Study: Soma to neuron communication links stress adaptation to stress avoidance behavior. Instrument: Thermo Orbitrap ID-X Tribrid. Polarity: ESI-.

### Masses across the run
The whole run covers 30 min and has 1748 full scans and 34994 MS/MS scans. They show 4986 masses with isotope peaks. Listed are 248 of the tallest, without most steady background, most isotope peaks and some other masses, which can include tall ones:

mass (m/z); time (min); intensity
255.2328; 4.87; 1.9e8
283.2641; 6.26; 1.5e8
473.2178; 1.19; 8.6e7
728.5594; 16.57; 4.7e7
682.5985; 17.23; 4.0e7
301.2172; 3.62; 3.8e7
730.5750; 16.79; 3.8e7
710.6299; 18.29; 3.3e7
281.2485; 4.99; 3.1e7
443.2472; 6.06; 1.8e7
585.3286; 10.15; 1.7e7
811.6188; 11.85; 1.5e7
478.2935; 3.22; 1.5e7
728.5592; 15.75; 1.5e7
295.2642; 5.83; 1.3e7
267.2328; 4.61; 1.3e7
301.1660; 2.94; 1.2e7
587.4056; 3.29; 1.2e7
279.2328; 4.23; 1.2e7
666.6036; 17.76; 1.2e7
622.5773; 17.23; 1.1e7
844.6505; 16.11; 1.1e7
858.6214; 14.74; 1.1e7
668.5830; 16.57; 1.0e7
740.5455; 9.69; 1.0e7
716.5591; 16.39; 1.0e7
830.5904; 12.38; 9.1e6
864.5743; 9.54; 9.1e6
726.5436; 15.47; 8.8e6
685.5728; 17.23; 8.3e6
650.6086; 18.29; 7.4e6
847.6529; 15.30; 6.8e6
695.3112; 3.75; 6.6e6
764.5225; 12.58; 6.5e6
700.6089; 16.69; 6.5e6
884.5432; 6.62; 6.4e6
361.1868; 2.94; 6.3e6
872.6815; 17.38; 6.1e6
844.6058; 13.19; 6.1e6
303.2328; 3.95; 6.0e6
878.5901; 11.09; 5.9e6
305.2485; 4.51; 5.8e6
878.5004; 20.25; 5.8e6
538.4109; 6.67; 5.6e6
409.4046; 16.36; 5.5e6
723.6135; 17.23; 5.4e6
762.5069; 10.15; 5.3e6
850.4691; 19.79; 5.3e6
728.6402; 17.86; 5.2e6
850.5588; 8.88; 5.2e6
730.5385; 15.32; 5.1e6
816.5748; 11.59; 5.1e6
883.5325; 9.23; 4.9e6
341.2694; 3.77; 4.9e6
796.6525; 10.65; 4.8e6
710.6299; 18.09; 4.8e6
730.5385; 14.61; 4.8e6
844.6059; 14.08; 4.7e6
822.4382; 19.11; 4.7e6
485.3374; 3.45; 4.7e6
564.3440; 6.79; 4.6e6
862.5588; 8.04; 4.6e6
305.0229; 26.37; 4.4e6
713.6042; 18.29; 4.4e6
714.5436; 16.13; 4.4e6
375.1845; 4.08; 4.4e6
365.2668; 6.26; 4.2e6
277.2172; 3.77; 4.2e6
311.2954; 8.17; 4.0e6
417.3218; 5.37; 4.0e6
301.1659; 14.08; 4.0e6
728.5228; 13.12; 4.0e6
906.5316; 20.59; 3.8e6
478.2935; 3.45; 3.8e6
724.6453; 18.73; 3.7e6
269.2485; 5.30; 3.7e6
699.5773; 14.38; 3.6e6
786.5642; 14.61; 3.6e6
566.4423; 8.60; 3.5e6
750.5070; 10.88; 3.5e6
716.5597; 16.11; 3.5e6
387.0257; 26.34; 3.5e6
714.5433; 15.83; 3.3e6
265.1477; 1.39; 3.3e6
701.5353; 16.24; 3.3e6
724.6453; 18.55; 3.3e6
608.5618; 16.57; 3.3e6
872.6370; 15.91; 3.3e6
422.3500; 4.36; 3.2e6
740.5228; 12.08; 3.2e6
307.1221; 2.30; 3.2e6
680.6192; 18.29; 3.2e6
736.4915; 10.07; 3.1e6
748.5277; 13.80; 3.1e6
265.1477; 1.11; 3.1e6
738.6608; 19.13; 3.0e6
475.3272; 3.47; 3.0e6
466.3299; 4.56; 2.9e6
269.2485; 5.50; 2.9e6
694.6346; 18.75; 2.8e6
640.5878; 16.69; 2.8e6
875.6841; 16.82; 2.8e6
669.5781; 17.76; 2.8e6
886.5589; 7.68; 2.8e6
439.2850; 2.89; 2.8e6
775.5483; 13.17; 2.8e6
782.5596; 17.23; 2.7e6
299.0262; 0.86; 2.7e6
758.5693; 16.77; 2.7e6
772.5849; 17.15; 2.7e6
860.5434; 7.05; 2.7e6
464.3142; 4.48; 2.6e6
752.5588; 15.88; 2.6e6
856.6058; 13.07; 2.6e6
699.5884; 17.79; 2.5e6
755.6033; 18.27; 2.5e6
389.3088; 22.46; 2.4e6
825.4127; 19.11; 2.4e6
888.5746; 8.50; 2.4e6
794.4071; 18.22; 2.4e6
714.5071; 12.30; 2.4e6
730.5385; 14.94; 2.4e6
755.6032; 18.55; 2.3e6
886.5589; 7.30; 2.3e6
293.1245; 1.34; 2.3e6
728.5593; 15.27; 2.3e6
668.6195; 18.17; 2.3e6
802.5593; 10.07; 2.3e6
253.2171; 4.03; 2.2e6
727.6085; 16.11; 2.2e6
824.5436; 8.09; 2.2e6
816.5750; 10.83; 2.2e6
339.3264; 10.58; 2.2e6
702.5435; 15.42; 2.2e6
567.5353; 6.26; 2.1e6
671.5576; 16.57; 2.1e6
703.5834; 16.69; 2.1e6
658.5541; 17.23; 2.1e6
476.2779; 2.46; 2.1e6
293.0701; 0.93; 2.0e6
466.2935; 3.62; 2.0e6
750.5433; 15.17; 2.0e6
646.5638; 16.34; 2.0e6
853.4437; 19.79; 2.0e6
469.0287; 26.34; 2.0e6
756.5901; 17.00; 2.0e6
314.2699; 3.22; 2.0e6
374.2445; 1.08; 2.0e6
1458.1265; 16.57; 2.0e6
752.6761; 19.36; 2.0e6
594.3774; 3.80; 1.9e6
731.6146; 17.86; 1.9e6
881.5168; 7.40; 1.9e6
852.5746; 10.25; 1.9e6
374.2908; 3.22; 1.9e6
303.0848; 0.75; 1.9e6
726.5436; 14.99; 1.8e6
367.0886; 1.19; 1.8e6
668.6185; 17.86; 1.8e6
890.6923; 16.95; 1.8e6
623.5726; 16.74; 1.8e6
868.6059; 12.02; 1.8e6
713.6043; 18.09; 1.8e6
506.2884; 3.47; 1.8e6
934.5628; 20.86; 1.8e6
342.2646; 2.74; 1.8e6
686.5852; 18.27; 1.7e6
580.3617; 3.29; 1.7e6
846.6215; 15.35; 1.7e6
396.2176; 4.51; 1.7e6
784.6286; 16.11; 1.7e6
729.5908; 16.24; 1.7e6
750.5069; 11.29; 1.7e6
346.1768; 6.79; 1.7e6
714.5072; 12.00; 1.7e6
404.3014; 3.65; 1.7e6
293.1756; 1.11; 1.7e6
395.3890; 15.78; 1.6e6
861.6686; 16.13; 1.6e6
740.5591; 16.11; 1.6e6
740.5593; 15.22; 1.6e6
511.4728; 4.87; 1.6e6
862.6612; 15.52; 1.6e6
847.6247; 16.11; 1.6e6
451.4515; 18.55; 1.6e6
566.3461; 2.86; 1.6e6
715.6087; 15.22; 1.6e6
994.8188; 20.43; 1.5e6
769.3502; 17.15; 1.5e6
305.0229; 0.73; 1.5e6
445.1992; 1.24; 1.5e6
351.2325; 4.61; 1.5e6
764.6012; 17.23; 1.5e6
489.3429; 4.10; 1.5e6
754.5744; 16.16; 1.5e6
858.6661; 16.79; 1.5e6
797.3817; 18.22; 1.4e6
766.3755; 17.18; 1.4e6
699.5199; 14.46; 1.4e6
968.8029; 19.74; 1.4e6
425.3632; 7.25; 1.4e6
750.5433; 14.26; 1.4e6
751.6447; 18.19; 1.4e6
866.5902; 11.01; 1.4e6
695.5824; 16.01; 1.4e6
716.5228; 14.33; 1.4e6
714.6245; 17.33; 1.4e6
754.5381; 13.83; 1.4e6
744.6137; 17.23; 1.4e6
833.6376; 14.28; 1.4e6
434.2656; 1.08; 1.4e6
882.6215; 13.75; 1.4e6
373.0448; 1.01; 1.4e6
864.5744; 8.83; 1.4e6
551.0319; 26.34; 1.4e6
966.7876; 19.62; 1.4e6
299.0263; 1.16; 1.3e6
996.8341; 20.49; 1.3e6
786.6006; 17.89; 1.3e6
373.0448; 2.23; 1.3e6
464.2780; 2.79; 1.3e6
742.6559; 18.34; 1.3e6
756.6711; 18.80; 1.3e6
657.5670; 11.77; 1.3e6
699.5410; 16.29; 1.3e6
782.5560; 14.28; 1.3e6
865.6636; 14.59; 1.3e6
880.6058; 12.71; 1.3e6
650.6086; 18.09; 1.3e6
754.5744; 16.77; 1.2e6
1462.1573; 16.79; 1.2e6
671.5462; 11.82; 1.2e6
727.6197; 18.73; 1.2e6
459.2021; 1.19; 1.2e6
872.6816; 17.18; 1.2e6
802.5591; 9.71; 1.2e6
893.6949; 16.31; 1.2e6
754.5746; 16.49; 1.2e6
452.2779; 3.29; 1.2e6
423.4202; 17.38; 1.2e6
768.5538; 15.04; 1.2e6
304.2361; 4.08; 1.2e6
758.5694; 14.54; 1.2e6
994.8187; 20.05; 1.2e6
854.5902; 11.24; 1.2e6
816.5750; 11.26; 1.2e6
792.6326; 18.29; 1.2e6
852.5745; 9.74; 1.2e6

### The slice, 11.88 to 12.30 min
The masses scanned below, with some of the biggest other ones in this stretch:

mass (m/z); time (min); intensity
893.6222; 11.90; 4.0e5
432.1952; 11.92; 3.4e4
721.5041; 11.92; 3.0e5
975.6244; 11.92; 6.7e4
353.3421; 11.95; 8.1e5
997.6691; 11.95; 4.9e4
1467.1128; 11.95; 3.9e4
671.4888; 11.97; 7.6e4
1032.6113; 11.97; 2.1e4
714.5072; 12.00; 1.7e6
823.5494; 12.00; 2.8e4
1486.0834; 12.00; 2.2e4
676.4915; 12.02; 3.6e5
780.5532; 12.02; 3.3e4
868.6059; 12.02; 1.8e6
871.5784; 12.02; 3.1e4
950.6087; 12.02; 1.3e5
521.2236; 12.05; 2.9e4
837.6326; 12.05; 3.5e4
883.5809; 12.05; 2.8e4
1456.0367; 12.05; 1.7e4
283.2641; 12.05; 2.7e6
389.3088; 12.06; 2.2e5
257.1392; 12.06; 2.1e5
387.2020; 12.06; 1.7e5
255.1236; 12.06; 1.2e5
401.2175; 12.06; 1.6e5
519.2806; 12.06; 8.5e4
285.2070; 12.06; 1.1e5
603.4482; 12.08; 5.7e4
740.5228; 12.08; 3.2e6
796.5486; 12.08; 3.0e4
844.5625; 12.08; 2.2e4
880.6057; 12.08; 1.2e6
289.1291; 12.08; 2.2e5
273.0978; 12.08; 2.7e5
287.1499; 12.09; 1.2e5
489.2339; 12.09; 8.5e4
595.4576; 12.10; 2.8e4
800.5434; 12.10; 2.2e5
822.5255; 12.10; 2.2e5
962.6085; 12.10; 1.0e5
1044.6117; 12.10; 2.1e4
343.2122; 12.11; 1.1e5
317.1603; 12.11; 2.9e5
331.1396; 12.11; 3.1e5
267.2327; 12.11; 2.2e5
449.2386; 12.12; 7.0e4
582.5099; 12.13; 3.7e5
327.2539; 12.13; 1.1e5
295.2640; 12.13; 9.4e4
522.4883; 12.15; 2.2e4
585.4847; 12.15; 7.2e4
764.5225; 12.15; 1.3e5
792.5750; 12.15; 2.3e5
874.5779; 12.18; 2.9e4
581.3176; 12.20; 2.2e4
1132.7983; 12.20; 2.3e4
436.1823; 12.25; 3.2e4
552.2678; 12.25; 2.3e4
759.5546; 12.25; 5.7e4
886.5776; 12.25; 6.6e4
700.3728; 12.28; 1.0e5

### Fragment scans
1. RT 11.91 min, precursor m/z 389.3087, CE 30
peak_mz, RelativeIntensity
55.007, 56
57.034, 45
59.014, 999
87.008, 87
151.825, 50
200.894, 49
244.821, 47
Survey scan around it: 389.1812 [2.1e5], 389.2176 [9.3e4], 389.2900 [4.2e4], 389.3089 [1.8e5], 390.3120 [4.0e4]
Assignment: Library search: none. Tentative formulas, best first: C22H45O3S-, score 0.35. The spectrum may be mixed.

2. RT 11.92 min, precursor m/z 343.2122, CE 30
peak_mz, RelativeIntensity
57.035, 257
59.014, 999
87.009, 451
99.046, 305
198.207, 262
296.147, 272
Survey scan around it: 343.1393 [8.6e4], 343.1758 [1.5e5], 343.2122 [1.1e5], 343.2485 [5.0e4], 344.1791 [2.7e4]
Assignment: Composition C18H31O6-; not identified further.
Peak formulas, by exact mass: 57.035 = C3H5O- | 59.014 = C2H3O2- | 87.009 = C3H3O3- | 99.046 = C5H7O2-

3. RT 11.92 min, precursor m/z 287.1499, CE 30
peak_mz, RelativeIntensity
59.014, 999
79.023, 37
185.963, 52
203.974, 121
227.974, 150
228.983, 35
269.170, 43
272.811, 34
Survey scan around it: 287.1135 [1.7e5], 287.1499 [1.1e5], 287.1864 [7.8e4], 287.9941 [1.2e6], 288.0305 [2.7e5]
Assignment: Best ion formula, uncertain: C14H23O6-. The spectrum may be mixed.
Peak formulas, by exact mass: 59.014 = C2H3O2-

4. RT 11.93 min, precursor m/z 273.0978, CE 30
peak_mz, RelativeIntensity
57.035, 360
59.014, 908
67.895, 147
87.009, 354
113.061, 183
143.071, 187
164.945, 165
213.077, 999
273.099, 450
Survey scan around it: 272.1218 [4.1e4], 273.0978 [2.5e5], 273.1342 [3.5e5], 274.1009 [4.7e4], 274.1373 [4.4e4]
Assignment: Composition C12H17O7-; not identified further.
Peak formulas, by exact mass: 57.035 = C3H5O- | 59.014 = C2H3O2- | 87.009 = C3H3O3- loss of C9H14O4 | 113.061 = C6H9O2- loss of C6H8O5 | 143.071 = C7H11O3- loss of C5H6O4 | 213.077 = C10H13O5- loss of C2H4O2 | 273.099 = C12H17O7- precursor

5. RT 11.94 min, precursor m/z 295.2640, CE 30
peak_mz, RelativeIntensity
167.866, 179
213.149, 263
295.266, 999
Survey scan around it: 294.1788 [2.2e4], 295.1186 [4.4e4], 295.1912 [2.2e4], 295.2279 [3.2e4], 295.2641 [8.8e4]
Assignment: Composition C19H35O2-; not identified further. A better scan would help confirm this. The spectrum may be mixed.

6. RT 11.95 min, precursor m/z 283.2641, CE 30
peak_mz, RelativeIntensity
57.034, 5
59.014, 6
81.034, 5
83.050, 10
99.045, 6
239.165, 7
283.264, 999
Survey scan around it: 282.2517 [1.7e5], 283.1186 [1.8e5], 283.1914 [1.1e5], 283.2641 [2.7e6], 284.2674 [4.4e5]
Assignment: Composition C18H35O2-; not identified further. Likely class: Fatty Acyls. May be an in-source fragment.
Peak formulas, by exact mass: 57.034 = C3H5O- | 59.014 = C2H3O2- | 81.034 = C5H5O- | 83.050 = C5H7O- | 99.045 = C5H7O2- loss of C13H28 | 283.264 = C18H35O2- precursor

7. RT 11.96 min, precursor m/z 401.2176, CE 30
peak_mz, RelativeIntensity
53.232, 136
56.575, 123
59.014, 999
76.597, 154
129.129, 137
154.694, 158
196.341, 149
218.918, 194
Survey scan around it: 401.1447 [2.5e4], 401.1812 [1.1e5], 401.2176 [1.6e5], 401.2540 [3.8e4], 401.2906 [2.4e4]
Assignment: Composition C20H33O8-; not identified further. The spectrum may be mixed.
Peak formulas, by exact mass: 59.014 = C2H3O2- | 129.129 = C8H17O-

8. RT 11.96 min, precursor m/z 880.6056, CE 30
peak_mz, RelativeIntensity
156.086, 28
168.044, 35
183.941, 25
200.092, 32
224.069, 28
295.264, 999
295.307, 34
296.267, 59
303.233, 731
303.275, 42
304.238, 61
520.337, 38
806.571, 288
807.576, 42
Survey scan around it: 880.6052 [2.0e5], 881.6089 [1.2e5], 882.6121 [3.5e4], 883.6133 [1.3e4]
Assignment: Lipid: PC 19:1_20:4 (C47H84NO8P, [M+CH3COO]-).
Peak formulas, by exact mass: 295.264 = C19H35O2- | 303.233 = C20H31O2- | 806.571 = C46H81NO8P- loss of C3H6O2

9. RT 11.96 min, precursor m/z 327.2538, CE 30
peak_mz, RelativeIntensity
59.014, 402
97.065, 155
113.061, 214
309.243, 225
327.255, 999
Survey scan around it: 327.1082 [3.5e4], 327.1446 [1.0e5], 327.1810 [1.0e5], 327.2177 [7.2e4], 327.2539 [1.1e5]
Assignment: Composition C19H35O4-; not identified further.
Peak formulas, by exact mass: 59.014 = C2H3O2- | 97.065 = C6H9O- | 113.061 = C6H9O2- | 309.243 = C19H33O3- loss of H2O | 327.255 = C19H35O4- precursor

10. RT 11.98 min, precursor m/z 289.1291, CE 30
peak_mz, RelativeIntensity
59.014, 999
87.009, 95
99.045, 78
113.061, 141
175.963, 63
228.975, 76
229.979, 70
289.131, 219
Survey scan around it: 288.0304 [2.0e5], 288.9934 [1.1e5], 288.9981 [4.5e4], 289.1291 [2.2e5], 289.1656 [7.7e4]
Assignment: Best ion formula, uncertain: C13H21O7-. The spectrum may be mixed.
Peak formulas, by exact mass: 59.014 = C2H3O2- | 87.009 = C3H3O3- | 99.045 = C5H7O2- loss of C8H14O5 | 113.061 = C6H9O2- loss of C7H12O5 | 289.131 = C13H21O7- precursor

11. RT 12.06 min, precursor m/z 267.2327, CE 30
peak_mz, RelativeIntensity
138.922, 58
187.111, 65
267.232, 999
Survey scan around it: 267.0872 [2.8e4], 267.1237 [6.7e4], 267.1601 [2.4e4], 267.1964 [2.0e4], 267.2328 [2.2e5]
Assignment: Best ion formula, uncertain: C17H31O2-. A better scan would help confirm this.

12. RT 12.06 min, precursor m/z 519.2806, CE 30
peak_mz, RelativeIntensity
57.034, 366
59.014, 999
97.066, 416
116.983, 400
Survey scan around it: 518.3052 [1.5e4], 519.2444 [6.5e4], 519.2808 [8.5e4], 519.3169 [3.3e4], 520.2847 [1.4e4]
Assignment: Best ion formula, uncertain: C25H43O11-. A better scan would help confirm this. The spectrum may be mixed.
Peak formulas, by exact mass: 57.034 = C3H5O- | 59.014 = C2H3O2- | 97.066 = C6H9O- | 116.983 = C3HO5-

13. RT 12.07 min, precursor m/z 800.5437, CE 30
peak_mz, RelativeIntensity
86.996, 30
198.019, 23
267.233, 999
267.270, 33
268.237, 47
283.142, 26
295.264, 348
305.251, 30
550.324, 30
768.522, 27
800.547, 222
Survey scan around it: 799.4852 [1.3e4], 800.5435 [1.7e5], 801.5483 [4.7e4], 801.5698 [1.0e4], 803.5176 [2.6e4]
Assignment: Best ion formula, uncertain: C43H79NO10P-. A better scan would help confirm this.
Peak formulas, by exact mass: 267.233 = C17H31O2- | 295.264 = C19H35O2- | 800.547 = C43H79NO10P- precursor

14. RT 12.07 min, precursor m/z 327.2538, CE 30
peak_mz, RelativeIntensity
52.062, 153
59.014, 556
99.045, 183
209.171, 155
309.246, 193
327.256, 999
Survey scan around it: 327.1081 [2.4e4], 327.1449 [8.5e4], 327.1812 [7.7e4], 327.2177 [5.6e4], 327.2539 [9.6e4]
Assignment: Composition C19H35O4-; not identified further.
Peak formulas, by exact mass: 59.014 = C2H3O2- | 99.045 = C5H7O2- | 327.256 = C19H35O4- precursor

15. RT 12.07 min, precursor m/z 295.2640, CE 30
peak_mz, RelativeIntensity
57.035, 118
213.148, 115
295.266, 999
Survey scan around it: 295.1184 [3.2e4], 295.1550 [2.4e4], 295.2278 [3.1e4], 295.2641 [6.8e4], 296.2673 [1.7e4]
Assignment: Composition C19H35O2-; not identified further.
Peak formulas, by exact mass: 57.035 = C3H5O- | 295.266 = C19H35O2- precursor

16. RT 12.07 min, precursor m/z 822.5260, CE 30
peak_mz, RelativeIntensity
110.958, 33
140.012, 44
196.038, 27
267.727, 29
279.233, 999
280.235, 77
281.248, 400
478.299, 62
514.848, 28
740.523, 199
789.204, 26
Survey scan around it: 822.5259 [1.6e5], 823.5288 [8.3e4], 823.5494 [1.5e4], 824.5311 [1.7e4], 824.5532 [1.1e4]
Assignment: Comes out with scan 13, and the two masses fit one molecule, C41H76NO8P, as [M+CH3COO]- there and [M-H+CH3COONa]- here. The ion is then C43H78NNaO10P-.
Peak formulas, by exact mass: 279.233 = C18H31O2- | 281.248 = C18H33O2-

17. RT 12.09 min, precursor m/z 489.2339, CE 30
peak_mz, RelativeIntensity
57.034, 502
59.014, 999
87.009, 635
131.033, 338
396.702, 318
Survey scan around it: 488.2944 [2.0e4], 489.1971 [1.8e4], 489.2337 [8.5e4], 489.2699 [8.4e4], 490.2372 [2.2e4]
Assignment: Best ion formula, uncertain: C23H37O11-. A better scan would help confirm this. The spectrum may be mixed.
Peak formulas, by exact mass: 57.034 = C3H5O- | 59.014 = C2H3O2- | 87.009 = C3H3O3-

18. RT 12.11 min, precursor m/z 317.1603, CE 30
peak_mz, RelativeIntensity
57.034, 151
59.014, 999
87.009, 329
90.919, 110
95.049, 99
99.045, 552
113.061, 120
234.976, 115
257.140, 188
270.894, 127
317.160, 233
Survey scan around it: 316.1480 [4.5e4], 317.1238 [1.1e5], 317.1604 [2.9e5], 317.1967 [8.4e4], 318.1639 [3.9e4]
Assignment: Composition C15H25O7-; not identified further.
Peak formulas, by exact mass: 57.034 = C3H5O- | 59.014 = C2H3O2- | 87.009 = C3H3O3- | 99.045 = C5H7O2- | 113.061 = C6H9O2- | 257.140 = C13H21O5- loss of C2H4O2 | 317.160 = C15H25O7- precursor

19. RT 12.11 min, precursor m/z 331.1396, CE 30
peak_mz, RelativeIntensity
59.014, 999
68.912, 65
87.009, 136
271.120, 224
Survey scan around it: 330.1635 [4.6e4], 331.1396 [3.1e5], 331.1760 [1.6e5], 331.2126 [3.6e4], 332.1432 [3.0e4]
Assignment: Composition C15H23O8-; not identified further.
Peak formulas, by exact mass: 59.014 = C2H3O2- | 87.009 = C3H3O3-

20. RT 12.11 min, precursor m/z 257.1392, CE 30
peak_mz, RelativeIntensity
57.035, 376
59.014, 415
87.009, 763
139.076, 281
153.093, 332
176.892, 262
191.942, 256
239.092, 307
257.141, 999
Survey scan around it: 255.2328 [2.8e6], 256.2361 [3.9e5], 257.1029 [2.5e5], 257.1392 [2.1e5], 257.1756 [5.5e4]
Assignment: Composition C13H21O5-; not identified further.
Peak formulas, by exact mass: 57.035 = C3H5O- | 59.014 = C2H3O2- loss of C11H18O3 | 87.009 = C3H3O3- loss of C10H18O2 | 139.076 = C8H11O2- loss of C5H10O3 | 153.093 = C9H13O2- loss of C4H8O3 | 257.141 = C13H21O5- precursor

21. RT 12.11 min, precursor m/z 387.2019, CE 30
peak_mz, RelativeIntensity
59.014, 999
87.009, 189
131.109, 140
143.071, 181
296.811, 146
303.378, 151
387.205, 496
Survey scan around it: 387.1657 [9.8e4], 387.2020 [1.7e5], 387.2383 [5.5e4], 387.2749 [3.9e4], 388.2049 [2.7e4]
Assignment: Composition C19H31O8-; not identified further.
Peak formulas, by exact mass: 59.014 = C2H3O2- | 87.009 = C3H3O3- | 143.071 = C7H11O3- | 387.205 = C19H31O8- precursor

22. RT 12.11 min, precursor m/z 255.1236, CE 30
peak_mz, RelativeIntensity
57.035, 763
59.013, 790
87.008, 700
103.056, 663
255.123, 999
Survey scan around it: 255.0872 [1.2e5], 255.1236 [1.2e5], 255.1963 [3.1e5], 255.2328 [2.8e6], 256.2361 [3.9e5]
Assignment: Composition C13H19O5-; not identified further.
Peak formulas, by exact mass: 57.035 = C3H5O- loss of C10H14O4 | 59.013 = C2H3O2- loss of C11H16O3 | 87.008 = C3H3O3- loss of C10H16O2 | 103.056 = C8H7- loss of C5H12O5 | 255.123 = C13H19O5- precursor

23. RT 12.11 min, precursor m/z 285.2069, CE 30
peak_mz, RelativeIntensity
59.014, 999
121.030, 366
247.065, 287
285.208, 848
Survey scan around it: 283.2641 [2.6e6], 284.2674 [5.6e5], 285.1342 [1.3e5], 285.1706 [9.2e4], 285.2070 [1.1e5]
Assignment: Composition C16H29O4-; not identified further.
Peak formulas, by exact mass: 59.014 = C2H3O2- | 121.030 = C7H5O2- | 285.208 = C16H29O4- precursor

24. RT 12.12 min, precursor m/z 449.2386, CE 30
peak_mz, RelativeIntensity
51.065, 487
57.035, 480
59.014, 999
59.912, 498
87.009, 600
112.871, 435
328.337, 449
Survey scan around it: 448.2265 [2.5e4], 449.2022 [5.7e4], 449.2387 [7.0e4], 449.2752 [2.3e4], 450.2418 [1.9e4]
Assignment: Best ion formula, uncertain: C21H37O10-. Another ion of the same compound would help confirm this. The spectrum may be mixed.
Peak formulas, by exact mass: 57.035 = C3H5O- | 59.014 = C2H3O2- | 87.009 = C3H3O3-

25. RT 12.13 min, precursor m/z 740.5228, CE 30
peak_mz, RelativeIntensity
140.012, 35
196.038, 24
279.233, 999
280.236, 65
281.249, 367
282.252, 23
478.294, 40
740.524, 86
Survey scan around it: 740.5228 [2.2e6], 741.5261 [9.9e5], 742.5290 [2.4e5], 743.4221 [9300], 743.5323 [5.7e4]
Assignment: Elutes with scan 13, and together they fit one molecule, C41H76NO8P, as [M+CH3COO]- there and [M-H]- here. phosphatidylethanolamine; PE 18:1_18:2; C41H76NO8P; [M-H]-. Chain lengths come from the fragments; sn-positions and double-bond positions are open.
Peak formulas, by exact mass: 279.233 = C18H31O2- | 281.249 = C18H33O2- | 740.524 = C41H75NO8P- precursor

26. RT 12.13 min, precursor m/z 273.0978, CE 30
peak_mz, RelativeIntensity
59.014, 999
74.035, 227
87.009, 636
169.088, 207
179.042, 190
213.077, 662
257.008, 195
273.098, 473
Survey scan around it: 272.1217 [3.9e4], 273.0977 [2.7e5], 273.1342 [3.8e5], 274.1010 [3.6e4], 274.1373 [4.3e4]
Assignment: Composition C12H17O7-; not identified further.
Peak formulas, by exact mass: 59.014 = C2H3O2- | 87.009 = C3H3O3- loss of C9H14O4 | 213.077 = C10H13O5- loss of C2H4O2 | 273.098 = C12H17O7- precursor

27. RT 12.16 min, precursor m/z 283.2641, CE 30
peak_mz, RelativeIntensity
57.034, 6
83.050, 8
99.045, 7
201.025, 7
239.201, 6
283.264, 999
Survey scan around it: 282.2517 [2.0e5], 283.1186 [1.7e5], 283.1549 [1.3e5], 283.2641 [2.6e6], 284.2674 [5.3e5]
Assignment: Composition C18H35O2-; not identified further. May be an in-source fragment.
Peak formulas, by exact mass: 57.034 = C3H5O- | 83.050 = C5H7O- | 99.045 = C5H7O2- loss of C13H28 | 239.201 = C15H27O2- loss of C3H8 | 283.264 = C18H35O2- precursor

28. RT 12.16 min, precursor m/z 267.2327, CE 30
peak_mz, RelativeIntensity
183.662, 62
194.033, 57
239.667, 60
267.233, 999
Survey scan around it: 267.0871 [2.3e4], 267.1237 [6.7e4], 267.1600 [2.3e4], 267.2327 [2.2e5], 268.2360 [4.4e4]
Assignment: Best ion formula, uncertain: C17H31O2-. A better scan would help confirm this.

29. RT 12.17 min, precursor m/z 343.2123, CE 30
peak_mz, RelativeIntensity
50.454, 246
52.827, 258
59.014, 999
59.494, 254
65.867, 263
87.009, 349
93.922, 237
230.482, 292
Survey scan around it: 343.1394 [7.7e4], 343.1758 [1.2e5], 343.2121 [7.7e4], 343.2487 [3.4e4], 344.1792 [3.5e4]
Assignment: Composition C18H31O6-; not identified further. Some main peaks are unassigned, so the spectrum may be mixed. The spectrum may be mixed.

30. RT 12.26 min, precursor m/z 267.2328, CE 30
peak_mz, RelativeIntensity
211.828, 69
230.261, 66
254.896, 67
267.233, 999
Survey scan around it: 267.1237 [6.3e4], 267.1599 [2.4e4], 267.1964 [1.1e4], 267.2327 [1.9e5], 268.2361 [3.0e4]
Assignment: Best ion formula, uncertain: C17H31O2-. Another ion of the same compound would help confirm this.

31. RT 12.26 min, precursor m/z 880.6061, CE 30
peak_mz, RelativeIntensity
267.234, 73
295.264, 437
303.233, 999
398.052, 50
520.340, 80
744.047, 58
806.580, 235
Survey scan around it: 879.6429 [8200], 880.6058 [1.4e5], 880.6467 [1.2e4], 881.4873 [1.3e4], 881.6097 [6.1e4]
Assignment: Best ion formula, uncertain: C49H87NO10P-.
Peak formulas, by exact mass: 295.264 = C19H35O2- | 303.233 = C20H31O2- | 520.340 = C26H51NO7P-

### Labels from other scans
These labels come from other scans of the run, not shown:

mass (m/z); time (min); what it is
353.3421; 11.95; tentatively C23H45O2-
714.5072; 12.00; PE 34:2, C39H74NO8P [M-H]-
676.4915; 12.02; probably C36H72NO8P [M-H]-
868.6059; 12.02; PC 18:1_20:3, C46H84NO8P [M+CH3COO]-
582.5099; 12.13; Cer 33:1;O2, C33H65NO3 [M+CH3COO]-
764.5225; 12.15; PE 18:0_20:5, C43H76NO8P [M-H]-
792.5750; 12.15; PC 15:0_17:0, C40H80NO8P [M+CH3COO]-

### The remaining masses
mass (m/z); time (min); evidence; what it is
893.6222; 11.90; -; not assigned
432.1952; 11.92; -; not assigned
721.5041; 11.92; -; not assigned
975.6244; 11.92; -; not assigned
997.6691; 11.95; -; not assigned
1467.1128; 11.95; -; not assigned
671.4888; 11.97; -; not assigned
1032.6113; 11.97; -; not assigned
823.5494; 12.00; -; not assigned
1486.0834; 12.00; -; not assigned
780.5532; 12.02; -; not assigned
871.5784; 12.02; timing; probably [M+NO3]- of the molecule that gives 868.6059 (PC 18:1_20:3)
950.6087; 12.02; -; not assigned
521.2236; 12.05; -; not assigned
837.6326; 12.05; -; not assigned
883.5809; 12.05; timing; probably [M+NO3]- of the molecule that gives 880.6057 (PC 19:1_20:4)
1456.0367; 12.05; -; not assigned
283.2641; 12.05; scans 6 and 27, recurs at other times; C18H35O2- (perhaps background, or a peak's tail)
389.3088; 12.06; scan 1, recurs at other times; not assigned (perhaps background, or a peak's tail)
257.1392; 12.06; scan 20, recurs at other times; C13H21O5- (perhaps background, or a peak's tail)
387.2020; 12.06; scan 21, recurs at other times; C19H31O8- (perhaps background, or a peak's tail)
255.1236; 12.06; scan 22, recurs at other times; C13H19O5- (perhaps background, or a peak's tail)
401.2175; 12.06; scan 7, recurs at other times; C20H33O8- (the spectrum may be mixed) (perhaps background, or a peak's tail)
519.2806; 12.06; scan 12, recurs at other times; tentatively C25H43O11- (the spectrum may be mixed) (perhaps background, or a peak's tail)
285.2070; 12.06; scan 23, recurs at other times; C16H29O4- (perhaps background, or a peak's tail)
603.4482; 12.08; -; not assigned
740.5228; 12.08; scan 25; PE 18:1_18:2, C41H76NO8P [M-H]-
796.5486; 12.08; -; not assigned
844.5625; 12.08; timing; probably [M+Cl]- of the molecule that gives 868.6059 (PC 18:1_20:3)
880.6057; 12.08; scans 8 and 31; PC 19:1_20:4, C47H84NO8P [M+CH3COO]-
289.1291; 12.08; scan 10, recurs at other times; tentatively C13H21O7- (the spectrum may be mixed) (perhaps background, or a peak's tail)
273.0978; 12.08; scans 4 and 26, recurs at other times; C12H17O7- (perhaps background, or a peak's tail)
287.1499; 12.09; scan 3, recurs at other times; tentatively C14H23O6- (the spectrum may be mixed) (perhaps background, or a peak's tail)
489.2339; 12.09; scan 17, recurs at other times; tentatively C23H37O11- (the spectrum may be mixed) (perhaps background, or a peak's tail)
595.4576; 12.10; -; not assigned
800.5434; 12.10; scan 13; tentatively C43H79NO10P-
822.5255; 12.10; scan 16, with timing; probably [M-H+CH3COONa]- of the molecule that gives 740.5228 (PE 18:1_18:2)
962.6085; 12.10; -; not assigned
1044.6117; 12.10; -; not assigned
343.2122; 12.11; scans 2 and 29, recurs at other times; C18H31O6- (perhaps background, or a peak's tail)
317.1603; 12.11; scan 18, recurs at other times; C15H25O7- (perhaps background, or a peak's tail)
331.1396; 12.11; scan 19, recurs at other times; C15H23O8- (perhaps background, or a peak's tail)
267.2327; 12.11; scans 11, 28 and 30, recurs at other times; tentatively C17H31O2- (perhaps background, or a peak's tail)
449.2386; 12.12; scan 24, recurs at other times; tentatively C21H37O10- (the spectrum may be mixed) (perhaps background, or a peak's tail)
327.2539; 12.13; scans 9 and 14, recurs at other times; C19H35O4- (perhaps background, or a peak's tail)
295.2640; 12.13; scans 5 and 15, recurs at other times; probably C19H35O2- (the spectrum may be mixed) (perhaps background, or a peak's tail)
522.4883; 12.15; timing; probably [M-H]- of the molecule that gives 582.5099 (Cer 33:1;O2)
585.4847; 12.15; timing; probably [M+NO3]- of the molecule that gives 582.5099 (Cer 33:1;O2)
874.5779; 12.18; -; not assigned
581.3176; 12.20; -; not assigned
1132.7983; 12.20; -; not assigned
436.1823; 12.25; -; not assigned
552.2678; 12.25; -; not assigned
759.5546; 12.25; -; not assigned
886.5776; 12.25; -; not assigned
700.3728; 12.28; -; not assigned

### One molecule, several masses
- At 12.02 min, 3 masses probably come from one molecule, PC 18:1_20:3 (C46H84NO8P): 868.6059 [M+CH3COO]-, 844.5625 [M+Cl]- and 871.5784 [M+NO3]-.
- At 12.08 min, 2 masses probably come from one molecule, PE 18:1_18:2 (C41H76NO8P): 740.5228 [M-H]- and 822.5255 [M-H+CH3COONa]-.
- At 12.08 min, 2 masses probably come from one molecule, PC 19:1_20:4 (C47H84NO8P): 880.6057 [M+CH3COO]- and 883.5809 [M+NO3]-.
- At 12.13 min, 3 masses probably come from one molecule, Cer 33:1;O2 (C33H65NO3): 582.5099 [M+CH3COO]-, 522.4883 [M-H]- and 585.4847 [M+NO3]-.